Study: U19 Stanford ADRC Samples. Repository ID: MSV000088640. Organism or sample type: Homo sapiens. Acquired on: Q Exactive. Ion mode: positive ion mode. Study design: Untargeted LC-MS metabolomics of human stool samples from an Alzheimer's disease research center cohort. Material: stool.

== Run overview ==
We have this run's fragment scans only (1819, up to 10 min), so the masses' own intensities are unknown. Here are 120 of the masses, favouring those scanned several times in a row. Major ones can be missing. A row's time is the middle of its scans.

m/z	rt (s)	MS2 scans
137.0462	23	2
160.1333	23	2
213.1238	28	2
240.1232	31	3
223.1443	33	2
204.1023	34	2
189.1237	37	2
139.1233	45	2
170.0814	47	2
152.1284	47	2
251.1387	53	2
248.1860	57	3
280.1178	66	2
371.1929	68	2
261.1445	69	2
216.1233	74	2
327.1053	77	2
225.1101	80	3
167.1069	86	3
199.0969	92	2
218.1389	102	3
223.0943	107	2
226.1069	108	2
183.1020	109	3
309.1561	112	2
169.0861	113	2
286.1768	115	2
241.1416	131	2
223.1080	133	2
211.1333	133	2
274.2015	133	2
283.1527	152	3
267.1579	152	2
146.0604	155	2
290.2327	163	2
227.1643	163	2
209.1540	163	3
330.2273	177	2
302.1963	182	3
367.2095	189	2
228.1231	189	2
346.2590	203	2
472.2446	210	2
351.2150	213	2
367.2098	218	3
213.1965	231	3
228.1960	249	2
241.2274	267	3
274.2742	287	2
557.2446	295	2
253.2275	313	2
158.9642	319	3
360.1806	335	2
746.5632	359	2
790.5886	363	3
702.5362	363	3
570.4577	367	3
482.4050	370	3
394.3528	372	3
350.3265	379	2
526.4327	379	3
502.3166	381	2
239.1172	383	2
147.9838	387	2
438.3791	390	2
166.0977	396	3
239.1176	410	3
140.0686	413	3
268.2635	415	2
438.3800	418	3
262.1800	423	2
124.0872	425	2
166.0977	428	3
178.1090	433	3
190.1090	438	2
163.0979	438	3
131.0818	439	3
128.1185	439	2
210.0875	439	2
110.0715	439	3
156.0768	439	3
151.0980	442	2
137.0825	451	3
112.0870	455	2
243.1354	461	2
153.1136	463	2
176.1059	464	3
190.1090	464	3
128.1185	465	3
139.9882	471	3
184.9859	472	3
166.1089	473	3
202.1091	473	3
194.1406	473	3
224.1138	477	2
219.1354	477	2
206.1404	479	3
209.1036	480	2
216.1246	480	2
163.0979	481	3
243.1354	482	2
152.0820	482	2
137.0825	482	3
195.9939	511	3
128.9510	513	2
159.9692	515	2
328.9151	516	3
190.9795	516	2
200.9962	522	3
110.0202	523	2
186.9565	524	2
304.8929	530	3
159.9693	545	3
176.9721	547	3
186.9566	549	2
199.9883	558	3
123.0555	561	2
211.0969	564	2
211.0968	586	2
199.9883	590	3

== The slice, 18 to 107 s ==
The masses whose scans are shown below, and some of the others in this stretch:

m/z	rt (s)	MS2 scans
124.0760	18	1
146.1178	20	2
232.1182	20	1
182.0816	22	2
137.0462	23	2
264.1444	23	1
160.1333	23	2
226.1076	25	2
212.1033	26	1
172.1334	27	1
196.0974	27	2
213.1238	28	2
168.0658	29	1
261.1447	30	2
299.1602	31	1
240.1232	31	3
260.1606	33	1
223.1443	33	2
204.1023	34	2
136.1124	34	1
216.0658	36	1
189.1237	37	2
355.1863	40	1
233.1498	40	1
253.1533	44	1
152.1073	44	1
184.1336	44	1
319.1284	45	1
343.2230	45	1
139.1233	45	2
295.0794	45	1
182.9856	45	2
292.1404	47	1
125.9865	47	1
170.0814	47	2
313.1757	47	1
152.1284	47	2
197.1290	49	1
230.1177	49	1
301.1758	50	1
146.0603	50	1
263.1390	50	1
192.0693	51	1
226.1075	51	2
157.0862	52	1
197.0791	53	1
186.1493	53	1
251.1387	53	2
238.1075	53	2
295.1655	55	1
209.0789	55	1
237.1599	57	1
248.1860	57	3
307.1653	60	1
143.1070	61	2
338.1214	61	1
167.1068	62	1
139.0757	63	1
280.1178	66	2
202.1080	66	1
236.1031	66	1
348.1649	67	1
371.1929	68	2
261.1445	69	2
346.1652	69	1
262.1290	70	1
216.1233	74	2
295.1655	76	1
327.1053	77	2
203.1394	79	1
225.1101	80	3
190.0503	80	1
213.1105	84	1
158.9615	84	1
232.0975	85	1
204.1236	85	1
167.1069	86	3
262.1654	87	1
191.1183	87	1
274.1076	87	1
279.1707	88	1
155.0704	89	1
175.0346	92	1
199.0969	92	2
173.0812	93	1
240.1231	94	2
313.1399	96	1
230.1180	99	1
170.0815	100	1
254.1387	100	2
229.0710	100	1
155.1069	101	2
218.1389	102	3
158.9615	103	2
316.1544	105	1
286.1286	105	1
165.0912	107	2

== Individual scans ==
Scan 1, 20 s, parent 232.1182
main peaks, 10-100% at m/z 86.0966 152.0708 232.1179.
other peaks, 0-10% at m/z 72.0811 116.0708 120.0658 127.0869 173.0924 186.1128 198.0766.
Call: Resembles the [M+H]+ spectrum of gamma-Glutamyl-2-aminobutyric acid (CCC(NC(=O)CCC(N)C(=O)O)C(=O)O, m/z 233.1132); the precursor differs by +CH -N. So [M+H]+ of C10H17NO5. The scaffold is a hypothesis.
Fragment ions:
232.1179 C10H18NO5+ precursor
186.1128 C9H16NO3+ loss of CH2O2
120.0658 C4H10NO3+ loss of C6H8O2
116.0708 C5H10NO2+ loss of C5H8O3
86.0966 C5H12N+ loss of C5H6O5
72.0811 C4H10N+ loss of C6H8O5

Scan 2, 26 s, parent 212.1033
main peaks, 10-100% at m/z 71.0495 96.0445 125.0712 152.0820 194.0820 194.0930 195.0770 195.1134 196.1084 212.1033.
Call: Composition C9H14N3O3+; not identified further. Confidence 1.00.
Fragment ions:
212.1033 C9H14N3O3+ precursor
195.0770 C9H11N2O3+ loss of NH3
194.0930 C9H12N3O2+ loss of H2O
152.0820 C7H10N3O+ loss of C2H4O2
125.0712 C6H9N2O+ loss of C3H5NO2
96.0445 C5H6NO+ loss of C4H8N2O2
71.0495 C4H7O+ loss of C5H7N3O2

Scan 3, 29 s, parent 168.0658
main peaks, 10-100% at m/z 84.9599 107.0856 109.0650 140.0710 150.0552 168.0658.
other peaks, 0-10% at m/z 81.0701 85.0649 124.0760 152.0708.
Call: C8H10NO3+; most likely C8H9NO3 as [M+H]+. No structure assigned. Confidence 0.91.
Fragment ions:
168.0658 C8H10NO3+ precursor
150.0552 C8H8NO2+ loss of H2O
140.0710 C7H10NO2+ loss of CO
124.0760 C7H10NO+ loss of CO2
109.0650 C7H9O+ loss of CHNO2
85.0649 C5H9O+ loss of C3HNO2
81.0701 C6H9+ loss of C2HNO3

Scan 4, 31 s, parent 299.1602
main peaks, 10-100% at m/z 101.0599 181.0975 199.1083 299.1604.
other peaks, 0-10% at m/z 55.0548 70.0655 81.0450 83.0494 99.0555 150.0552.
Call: Best ion formula, uncertain: C14H23N2O5+. This ion alone may not settle the call. Confidence 0.82.
Fragment ions:
299.1604 C14H23N2O5+ precursor
199.1083 C9H15N2O3+ loss of C5H8O2
181.0975 C9H13N2O2+ loss of C5H10O3
150.0552 C8H8NO2+ loss of C6H15NO3
101.0599 C5H9O2+ loss of C9H14N2O3
99.0555 C4H7N2O+
81.0450 C4H5N2+
70.0655 C4H8N+
55.0548 C4H7+

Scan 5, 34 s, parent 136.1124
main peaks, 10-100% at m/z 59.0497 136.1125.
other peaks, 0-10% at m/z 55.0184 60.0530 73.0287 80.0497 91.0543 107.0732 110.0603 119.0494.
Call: Composition C9H14N+; not identified further. A better scan would help confirm this.

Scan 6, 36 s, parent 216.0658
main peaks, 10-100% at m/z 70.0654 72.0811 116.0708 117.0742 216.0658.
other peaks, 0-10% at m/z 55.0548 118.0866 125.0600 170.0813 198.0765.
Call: Candidate ion formulas, none certain: C12H10NO3+ 0.84. The first would be C12H9NO3 as [M+H]+.

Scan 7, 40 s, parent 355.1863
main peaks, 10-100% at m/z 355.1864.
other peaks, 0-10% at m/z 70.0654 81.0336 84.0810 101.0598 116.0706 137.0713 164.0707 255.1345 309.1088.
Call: Best ion formula, uncertain: C17H27N2O6+. Confidence 0.84.
Fragment ions:
355.1864 C17H27N2O6+ precursor
255.1345 C12H19N2O4+ loss of C5H8O2
164.0707 C9H10NO2+ loss of C8H17NO4
137.0713 C7H9N2O+
116.0706 C5H10NO2+
101.0598 C5H9O2+
84.0810 C5H10N+
81.0336 C5H5O+
70.0654 C4H8N+

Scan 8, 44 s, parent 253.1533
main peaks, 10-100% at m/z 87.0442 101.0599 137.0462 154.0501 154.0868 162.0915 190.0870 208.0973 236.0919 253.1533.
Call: C11H22N2NaO3+; most likely C11H22N2O3 as [M+Na]+. No structure assigned. Confidence 0.83. Class: Carboxylic acids and derivatives. A better scan would help confirm this.
Fragment ions:
253.1533 C11H22N2NaO3+ precursor
162.0915 C10H12NO+
154.0868 C8H12NO2+
101.0599 C5H9O2+ loss of C6H13N2NaO
87.0442 C4H7O2+ loss of C7H15N2NaO

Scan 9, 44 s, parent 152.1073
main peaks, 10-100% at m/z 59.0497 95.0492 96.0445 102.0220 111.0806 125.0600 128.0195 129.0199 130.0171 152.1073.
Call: Composition C9H14NO+; not identified further. Confidence 0.93.
Fragment ions:
152.1073 C9H14NO+ precursor
111.0806 C7H11O+ loss of C2H3N
96.0445 C5H6NO+ loss of C4H8
95.0492 C6H7O+ loss of C3H7N
59.0497 C3H7O+ loss of C6H7N

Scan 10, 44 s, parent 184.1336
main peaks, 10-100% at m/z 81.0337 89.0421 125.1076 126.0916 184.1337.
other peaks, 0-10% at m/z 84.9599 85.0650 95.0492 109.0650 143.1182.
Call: Best ion formula, uncertain: C10H18NO2+. Confidence 0.89.
Fragment ions:
184.1337 C10H18NO2+ precursor
126.0916 C7H12NO+ loss of C3H6O
109.0650 C7H9O+ loss of C3H9NO
95.0492 C6H7O+ loss of C4H11NO
85.0650 C5H9O+ loss of C5H9NO
81.0337 C5H5O+ loss of C5H13NO

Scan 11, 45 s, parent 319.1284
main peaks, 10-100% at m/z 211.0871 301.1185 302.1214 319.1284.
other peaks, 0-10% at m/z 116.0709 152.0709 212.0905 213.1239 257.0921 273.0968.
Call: C16H19N2O5+; most likely C16H18N2O5 as [M+H]+. No structure assigned. A better scan would help confirm this. Confidence 0.72.
Chance of each structure for C16H18N2O5 [M+H]+:
1-(9H-pyrido[3,4-b]indol-1-yl)pentane-1,2,3,4,5-pentol, OCC(O)C(O)C(O)C(O)c1nccc2c1[nH]c1ccccc12 (in silico) (0.08)
OCc1cc2c([nH]c3ccccc32)c(C(O)C(O)C(O)CO)n1 (0.04)
1-(1H-perimidin-2-yl)pentane-1,2,3,4,5-pentol, OCC(O)C(O)C(O)C(O)C1=Nc2cccc3cccc(c23)N1 (0.03)
other (0.85)
Fragment ions:
319.1284 C16H19N2O5+ precursor
301.1185 C16H17N2O4+ loss of H2O
257.0921 C14H13N2O3+ loss of C2H6O2
211.0871 C13H11N2O+ loss of C3H8O4
152.0709 C8H10NO2+ loss of C8H9NO3
116.0709 C5H10NO2+

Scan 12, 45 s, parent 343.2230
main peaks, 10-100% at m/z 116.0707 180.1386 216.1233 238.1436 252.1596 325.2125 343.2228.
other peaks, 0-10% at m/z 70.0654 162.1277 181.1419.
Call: C17H31N2O5+; most likely C17H30N2O5 as [M+H]+. No structure assigned. Confidence 0.96.
Fragment ions:
343.2228 C17H31N2O5+ precursor
325.2125 C17H29N2O4+ loss of H2O
252.1596 C14H22NO3+ loss of C3H9NO2
238.1436 C13H20NO3+ loss of C4H11NO2
216.1233 C10H18NO4+ loss of C7H13NO
180.1386 C11H18NO+ loss of C6H13NO4
162.1277 C11H16N+ loss of C6H15NO5
116.0707 C5H10NO2+
70.0654 C4H8N+

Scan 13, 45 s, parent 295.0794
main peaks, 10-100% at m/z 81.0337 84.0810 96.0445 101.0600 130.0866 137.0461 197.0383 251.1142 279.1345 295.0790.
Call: Fragments with one fitting formula: 137.0461 C5H5N4O+, 130.0866 C6H12NO2+, 101.0600 C5H9O2+, 96.0445 C5H6NO+, 84.0810 C5H10N+, 81.0337 C5H5O+. Candidate ion formulas, none certain: C10H19N2O4S2+ 0.42.

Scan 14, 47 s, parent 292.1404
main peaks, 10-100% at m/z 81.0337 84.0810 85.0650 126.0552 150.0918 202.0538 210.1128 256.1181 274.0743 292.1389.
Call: C12H22NO7+; most likely C12H21NO7 as [M+H]+. No structure assigned. Confidence 0.85.
Fragment ions:
292.1389 C12H22NO7+ precursor
256.1181 C12H18NO5+ loss of 2 H2O
210.1128 C11H16NO3+
150.0918 C9H12NO+
126.0552 C6H8NO2+ loss of C6H14O5
85.0650 C5H9O+
84.0810 C5H10N+
81.0337 C5H5O+

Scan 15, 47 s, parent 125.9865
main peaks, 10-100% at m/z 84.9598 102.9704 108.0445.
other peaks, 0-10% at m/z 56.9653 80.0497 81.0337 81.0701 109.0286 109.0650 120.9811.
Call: Likely calcium adduct ion: CaC3H4NO2+. Confidence 0.65.

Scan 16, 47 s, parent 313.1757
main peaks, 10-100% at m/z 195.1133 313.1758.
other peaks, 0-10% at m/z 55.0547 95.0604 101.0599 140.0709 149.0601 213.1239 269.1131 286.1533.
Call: Best ion formula, uncertain: C15H25N2O5+. A better scan would help confirm this. Confidence 0.66.
Fragment ions:
313.1758 C15H25N2O5+ precursor
286.1533 C13H22N2O5+•
269.1131 C12H17N2O5+ loss of C3H8
213.1239 C10H17N2O3+ loss of C5H8O2
195.1133 C10H15N2O2+ loss of C5H10O3
149.0601 C9H9O2+ loss of C6H16N2O3
140.0709 C7H10NO2+ loss of C8H15NO3
101.0599 C5H9O2+
95.0604 C5H7N2+
55.0547 C4H7+

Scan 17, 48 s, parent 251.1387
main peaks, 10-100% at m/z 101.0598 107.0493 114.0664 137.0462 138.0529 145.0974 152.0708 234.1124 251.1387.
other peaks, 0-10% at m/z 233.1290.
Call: Best ion formula, uncertain: C13H19N2O3+. A better scan would help confirm this. Confidence 0.86.
Chance of each structure for C13H19N2O3 [M]+:
O=C(O)CNC(=O)CCCCC[n+]1ccccc1 (in silico) (0.13)
other (0.87)
Fragment ions:
251.1387 C13H19N2O3+ precursor
234.1124 C13H16NO3+ loss of NH3
233.1290 C13H17N2O2+ loss of H2O
152.0708 C8H10NO2+ loss of C5H9NO
145.0974 C6H13N2O2+ loss of C7H6O
107.0493 C7H7O+ loss of C6H12N2O2
101.0598 C5H9O2+ loss of C8H10N2O

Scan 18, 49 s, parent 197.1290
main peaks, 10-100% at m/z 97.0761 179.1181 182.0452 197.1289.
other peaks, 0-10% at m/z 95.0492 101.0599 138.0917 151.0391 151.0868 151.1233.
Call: C10H17N2O2+; most likely C10H13NO2 as [M+NH4]+. No structure assigned. A better scan would help confirm this. Confidence 0.72.
Fragment ions:
197.1289 C10H17N2O2+ precursor
179.1181 C10H15N2O+ loss of H2O
151.1233 C9H15N2+ loss of CH2O2
151.0868 C8H11N2O+ loss of C2H6O
138.0917 C8H12NO+ loss of C2H5NO
101.0599 C5H9O2+ loss of C5H8N2
97.0761 C5H9N2+ loss of C5H8O2
95.0492 C6H7O+ loss of C4H10N2O

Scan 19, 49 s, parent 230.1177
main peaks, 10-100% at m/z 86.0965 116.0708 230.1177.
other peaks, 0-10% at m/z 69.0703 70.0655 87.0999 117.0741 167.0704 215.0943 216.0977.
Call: Composition C14H16NO2+; not identified further. Confidence 0.99.
Fragment ions:
230.1177 C14H16NO2+ precursor
215.0943 C13H13NO2+•
116.0708 C5H10NO2+ loss of C9H6
70.0655 C4H8N+ loss of C10H8O2
69.0703 C5H9+ loss of C9H7NO2

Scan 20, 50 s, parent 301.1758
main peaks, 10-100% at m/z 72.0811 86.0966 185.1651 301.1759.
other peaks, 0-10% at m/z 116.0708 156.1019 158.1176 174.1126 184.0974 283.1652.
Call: Best ion formula, uncertain: C14H25N2O5+. Confidence 0.76.
Fragment ions:
301.1759 C14H25N2O5+ precursor
283.1652 C14H23N2O4+ loss of H2O
185.1651 C10H21N2O+ loss of C4H4O4
184.0974 C9H14NO3+ loss of C5H11NO2
174.1126 C8H16NO3+ loss of C6H9NO2
158.1176 C8H16NO2+ loss of C6H9NO3
156.1019 C8H14NO2+ loss of C6H11NO3
116.0708 C5H10NO2+ loss of C9H15NO3
86.0966 C5H12N+
72.0811 C4H10N+

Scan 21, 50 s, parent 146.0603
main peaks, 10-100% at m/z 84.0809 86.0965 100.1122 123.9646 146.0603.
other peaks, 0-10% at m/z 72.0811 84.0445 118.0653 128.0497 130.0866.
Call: Best ion formula, uncertain: C9H8NO+.

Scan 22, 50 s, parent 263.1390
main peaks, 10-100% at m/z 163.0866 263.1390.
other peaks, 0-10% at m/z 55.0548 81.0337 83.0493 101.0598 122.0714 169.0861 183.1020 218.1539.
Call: Best ion formula, uncertain: C14H19N2O3+. A better scan would help confirm this. Confidence 0.69.
Fragment ions:
263.1390 C14H19N2O3+ precursor
183.1020 C10H15O3+ loss of C4H4N2
169.0861 C9H13O3+ loss of C5H6N2
163.0866 C9H11N2O+ loss of C5H8O2
101.0598 C5H9O2+ loss of C9H10N2O
83.0493 C5H7O+ loss of C9H12N2O2
81.0337 C5H5O+ loss of C9H14N2O2
55.0548 C4H7+

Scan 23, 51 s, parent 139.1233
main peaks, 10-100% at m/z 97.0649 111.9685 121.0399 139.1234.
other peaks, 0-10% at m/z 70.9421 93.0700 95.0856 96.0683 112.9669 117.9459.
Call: Best ion formula, uncertain: C8H15N2+. This spectrum alone may not be enough to confirm it.

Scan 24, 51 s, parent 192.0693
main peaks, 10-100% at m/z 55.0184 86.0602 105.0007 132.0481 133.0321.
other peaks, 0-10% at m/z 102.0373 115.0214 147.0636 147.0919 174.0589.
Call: Composition C7H14NO3S+; not identified further. Confidence 0.99.
Fragment ions:
174.0589 C7H12NO2S+ loss of H2O
133.0321 C5H9O2S+ loss of C2H5NO
132.0481 C5H10NOS+ loss of C2H4O2
115.0214 C5H7OS+ loss of C2H7NO2
105.0007 C3H5O2S+ loss of C4H9NO
102.0373 C4H8NS+ loss of C3H6O3
86.0602 C4H8NO+ loss of C3H6O2S
55.0184 C3H3O+ loss of C4H11NO2S

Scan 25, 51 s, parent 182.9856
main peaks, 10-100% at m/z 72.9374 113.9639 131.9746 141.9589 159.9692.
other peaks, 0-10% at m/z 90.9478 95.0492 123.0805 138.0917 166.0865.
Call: Reads as inorganic or metal-containing ion. Confidence 0.80.

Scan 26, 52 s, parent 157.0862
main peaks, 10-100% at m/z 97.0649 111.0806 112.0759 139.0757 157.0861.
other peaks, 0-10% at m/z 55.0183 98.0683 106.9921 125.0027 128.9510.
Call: C8H13O3+; most likely C8H12O3 as [M+H]+. No structure assigned. A better scan would help confirm this. Confidence 0.77.
Fragment ions:
157.0861 C8H13O3+ precursor
139.0757 C8H11O2+ loss of H2O
111.0806 C7H11O+ loss of CH2O2
97.0649 C6H9O+ loss of C2H4O2
55.0183 C3H3O+ loss of C5H10O2

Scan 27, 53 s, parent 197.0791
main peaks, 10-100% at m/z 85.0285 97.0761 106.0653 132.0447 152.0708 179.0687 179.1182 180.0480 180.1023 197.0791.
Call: Best ion formula, uncertain: C8H14NaO4+. A better scan would help confirm this.

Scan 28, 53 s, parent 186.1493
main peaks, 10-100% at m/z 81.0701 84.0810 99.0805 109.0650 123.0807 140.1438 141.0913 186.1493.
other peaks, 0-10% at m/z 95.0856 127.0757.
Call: C10H20NO2+; most likely C10H19NO2 as [M+H]+. No structure assigned. Confidence 0.96.
Fragment ions:
186.1493 C10H20NO2+ precursor
141.0913 C8H13O2+ loss of C2H7N
140.1438 C9H18N+ loss of CH2O2
127.0757 C7H11O2+ loss of C3H9N
123.0807 C8H11O+
109.0650 C7H9O+
99.0805 C6H11O+ loss of C4H9NO
95.0856 C7H11+ loss of C3H9NO2
84.0810 C5H10N+ loss of C5H10O2
81.0701 C6H9+ loss of C4H11NO2

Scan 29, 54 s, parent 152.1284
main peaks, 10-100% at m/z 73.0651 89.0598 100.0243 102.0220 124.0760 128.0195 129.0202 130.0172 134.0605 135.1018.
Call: Tentatively 2-(2-Ethoxyethoxy)ethanol, CCOCCOCCO (C6H14O3, [M+NH4]+).

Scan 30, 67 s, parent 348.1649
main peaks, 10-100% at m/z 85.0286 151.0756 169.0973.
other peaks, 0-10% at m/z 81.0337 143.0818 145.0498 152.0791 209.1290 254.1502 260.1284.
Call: C15H26NO8+; most likely C15H22O8 as [M+NH4]+. No structure assigned. Confidence 0.91.
Fragment ions:
151.0756 C9H11O2+ loss of C6H15NO6
145.0498 C6H9O4+
85.0286 C4H5O2+
81.0337 C5H5O+

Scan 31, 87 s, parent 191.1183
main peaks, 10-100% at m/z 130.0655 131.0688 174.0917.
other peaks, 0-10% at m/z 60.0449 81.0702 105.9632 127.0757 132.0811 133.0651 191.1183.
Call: Composition C11H15N2O+; not identified further. Confidence 0.99. Class: Indoles and derivatives.
Fragment ions:
191.1183 C11H15N2O+ precursor
174.0917 C11H12NO+ loss of NH3
132.0811 C9H10N+ loss of C2H5NO
130.0655 C9H8N+ loss of C2H7NO
60.0449 C2H6NO+ loss of C9H9N

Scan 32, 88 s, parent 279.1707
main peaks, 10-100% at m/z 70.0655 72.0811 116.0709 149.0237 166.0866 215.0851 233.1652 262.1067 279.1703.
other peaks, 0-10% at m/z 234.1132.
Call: C15H23N2O3+; most likely C15H22N2O3 as [M+H]+. No structure assigned. Confidence 0.81. Class: Carboxylic acids and derivatives. A better scan would help confirm this.
Fragment ions:
279.1703 C15H23N2O3+ precursor
234.1132 C13H16NO3+ loss of C2H7N
233.1652 C14H21N2O+ loss of CH2O2
166.0866 C9H12NO2+ loss of C6H11NO
149.0237 C8H5O3+ loss of C7H18N2
116.0709 C5H10NO2+ loss of C10H13NO
72.0811 C4H10N+
70.0655 C4H8N+

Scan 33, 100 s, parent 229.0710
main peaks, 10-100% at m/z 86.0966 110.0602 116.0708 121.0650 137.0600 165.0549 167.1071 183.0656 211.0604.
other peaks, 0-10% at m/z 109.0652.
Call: Ion C10H13O6+; neutral C10H12O6, RDBE 5; structure open.
Fragment ions:
211.0604 C10H11O5+ loss of H2O
183.0656 C9H11O4+ loss of CH2O2
165.0549 C9H9O3+ loss of CH2O2 + H2O
137.0600 C8H9O2+ loss of C2H4O4
121.0650 C8H9O+ loss of C2H4O5
109.0652 C7H9O+ loss of C3H4O5

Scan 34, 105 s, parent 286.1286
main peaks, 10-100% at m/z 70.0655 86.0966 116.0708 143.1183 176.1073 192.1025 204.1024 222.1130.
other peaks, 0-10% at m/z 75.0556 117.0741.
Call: C13H20NO6+; most likely C13H19NO6 as [M+H]+. No structure assigned. Confidence 0.84. Class: Carboxylic acids and derivatives.
Fragment ions:
222.1130 C12H16NO3+ loss of CH2O2 + H2O
204.1024 C12H14NO2+
192.1025 C11H14NO2+ loss of C2H6O4
176.1073 C11H14NO+ loss of C2H6O5
116.0708 C5H10NO2+ loss of C8H10O4
86.0966 C5H12N+
70.0655 C4H8N+

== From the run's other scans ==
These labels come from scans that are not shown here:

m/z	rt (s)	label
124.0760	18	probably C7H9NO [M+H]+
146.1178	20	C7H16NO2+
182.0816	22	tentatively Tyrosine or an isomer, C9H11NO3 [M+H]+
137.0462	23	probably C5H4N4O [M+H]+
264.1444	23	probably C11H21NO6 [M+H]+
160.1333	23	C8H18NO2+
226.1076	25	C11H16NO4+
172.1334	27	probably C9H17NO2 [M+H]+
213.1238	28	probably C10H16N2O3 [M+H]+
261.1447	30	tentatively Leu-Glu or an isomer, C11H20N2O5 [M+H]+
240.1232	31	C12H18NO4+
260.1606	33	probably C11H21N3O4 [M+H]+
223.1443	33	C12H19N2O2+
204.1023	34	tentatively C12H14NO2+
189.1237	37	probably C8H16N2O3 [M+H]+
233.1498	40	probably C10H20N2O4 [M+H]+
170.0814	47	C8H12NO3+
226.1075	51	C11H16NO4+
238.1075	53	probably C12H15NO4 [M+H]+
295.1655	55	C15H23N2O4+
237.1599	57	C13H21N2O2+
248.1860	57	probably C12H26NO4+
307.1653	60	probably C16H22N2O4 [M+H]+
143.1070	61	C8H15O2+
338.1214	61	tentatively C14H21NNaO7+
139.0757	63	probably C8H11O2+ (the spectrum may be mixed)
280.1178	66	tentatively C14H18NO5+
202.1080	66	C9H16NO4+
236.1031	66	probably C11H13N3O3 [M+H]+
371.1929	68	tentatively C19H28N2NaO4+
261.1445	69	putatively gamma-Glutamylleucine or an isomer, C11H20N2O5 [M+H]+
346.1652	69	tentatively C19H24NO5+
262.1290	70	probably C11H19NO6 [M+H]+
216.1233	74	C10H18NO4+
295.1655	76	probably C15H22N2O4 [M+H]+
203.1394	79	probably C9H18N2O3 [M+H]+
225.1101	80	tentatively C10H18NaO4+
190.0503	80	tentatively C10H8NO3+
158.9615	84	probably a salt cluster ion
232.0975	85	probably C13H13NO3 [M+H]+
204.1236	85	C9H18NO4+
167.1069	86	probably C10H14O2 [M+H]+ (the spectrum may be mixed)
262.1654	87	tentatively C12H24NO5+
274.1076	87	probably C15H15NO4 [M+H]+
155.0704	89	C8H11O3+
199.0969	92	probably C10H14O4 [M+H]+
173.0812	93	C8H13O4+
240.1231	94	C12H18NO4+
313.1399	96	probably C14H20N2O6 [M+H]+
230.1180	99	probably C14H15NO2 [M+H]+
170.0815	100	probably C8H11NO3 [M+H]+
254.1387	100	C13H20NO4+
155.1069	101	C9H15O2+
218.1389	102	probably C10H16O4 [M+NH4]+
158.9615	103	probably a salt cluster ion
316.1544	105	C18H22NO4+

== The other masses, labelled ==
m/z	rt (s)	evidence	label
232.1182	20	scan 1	probably C10H17NO5 [M+H]+
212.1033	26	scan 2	C9H14N3O3+
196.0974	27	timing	probably [M+H-NH3]+ of the molecule that gives 213.1238 (C10H16N2O3)
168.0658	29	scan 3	probably C8H9NO3 [M+H]+
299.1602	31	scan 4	tentatively C14H23N2O5+
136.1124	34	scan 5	probably C9H14N+
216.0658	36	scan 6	unknown
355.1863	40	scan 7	tentatively C17H27N2O6+
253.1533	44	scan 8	probably C11H22N2O3 [M+Na]+
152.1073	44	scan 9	C9H14NO+
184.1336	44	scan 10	tentatively C10H18NO2+
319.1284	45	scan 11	probably C16H18N2O5 [M+H]+
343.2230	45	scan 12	probably C17H30N2O5 [M+H]+
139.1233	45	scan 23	tentatively C8H15N2+
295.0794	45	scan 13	unknown
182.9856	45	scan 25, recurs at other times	probably an inorganic or metal-containing ion (perhaps background, or a peak's tail)
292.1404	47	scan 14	probably C12H21NO7 [M+H]+
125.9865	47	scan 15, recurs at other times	probably a calcium adduct ion (perhaps background, or a peak's tail)
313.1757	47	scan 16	tentatively C15H25N2O5+
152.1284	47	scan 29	tentatively 2-(2-Ethoxyethoxy)ethanol, C6H14O3 [M+NH4]+, usually a lab contaminant
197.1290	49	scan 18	probably C10H13NO2 [M+NH4]+
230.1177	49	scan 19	C14H16NO2+
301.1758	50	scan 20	tentatively C14H25N2O5+
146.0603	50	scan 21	tentatively C9H8NO+
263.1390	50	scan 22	tentatively C14H19N2O3+
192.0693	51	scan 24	C7H14NO3S+
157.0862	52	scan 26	probably C8H12O3 [M+H]+
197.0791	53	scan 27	tentatively C8H14NaO4+
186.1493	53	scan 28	probably C10H19NO2 [M+H]+
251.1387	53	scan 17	tentatively C13H19N2O3+
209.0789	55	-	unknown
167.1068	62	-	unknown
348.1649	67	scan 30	probably C15H22O8 [M+NH4]+
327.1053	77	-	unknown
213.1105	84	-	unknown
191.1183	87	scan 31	C11H15N2O+
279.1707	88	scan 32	probably C15H22N2O3 [M+H]+
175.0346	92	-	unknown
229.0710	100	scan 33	C10H13O6+
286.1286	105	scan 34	probably C13H19NO6 [M+H]+
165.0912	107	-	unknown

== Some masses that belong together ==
- At 28 s, 2 masses probably come from one molecule, C10H16N2O3: 213.1238 [M+H]+ and 196.0974 [M+H-NH3]+.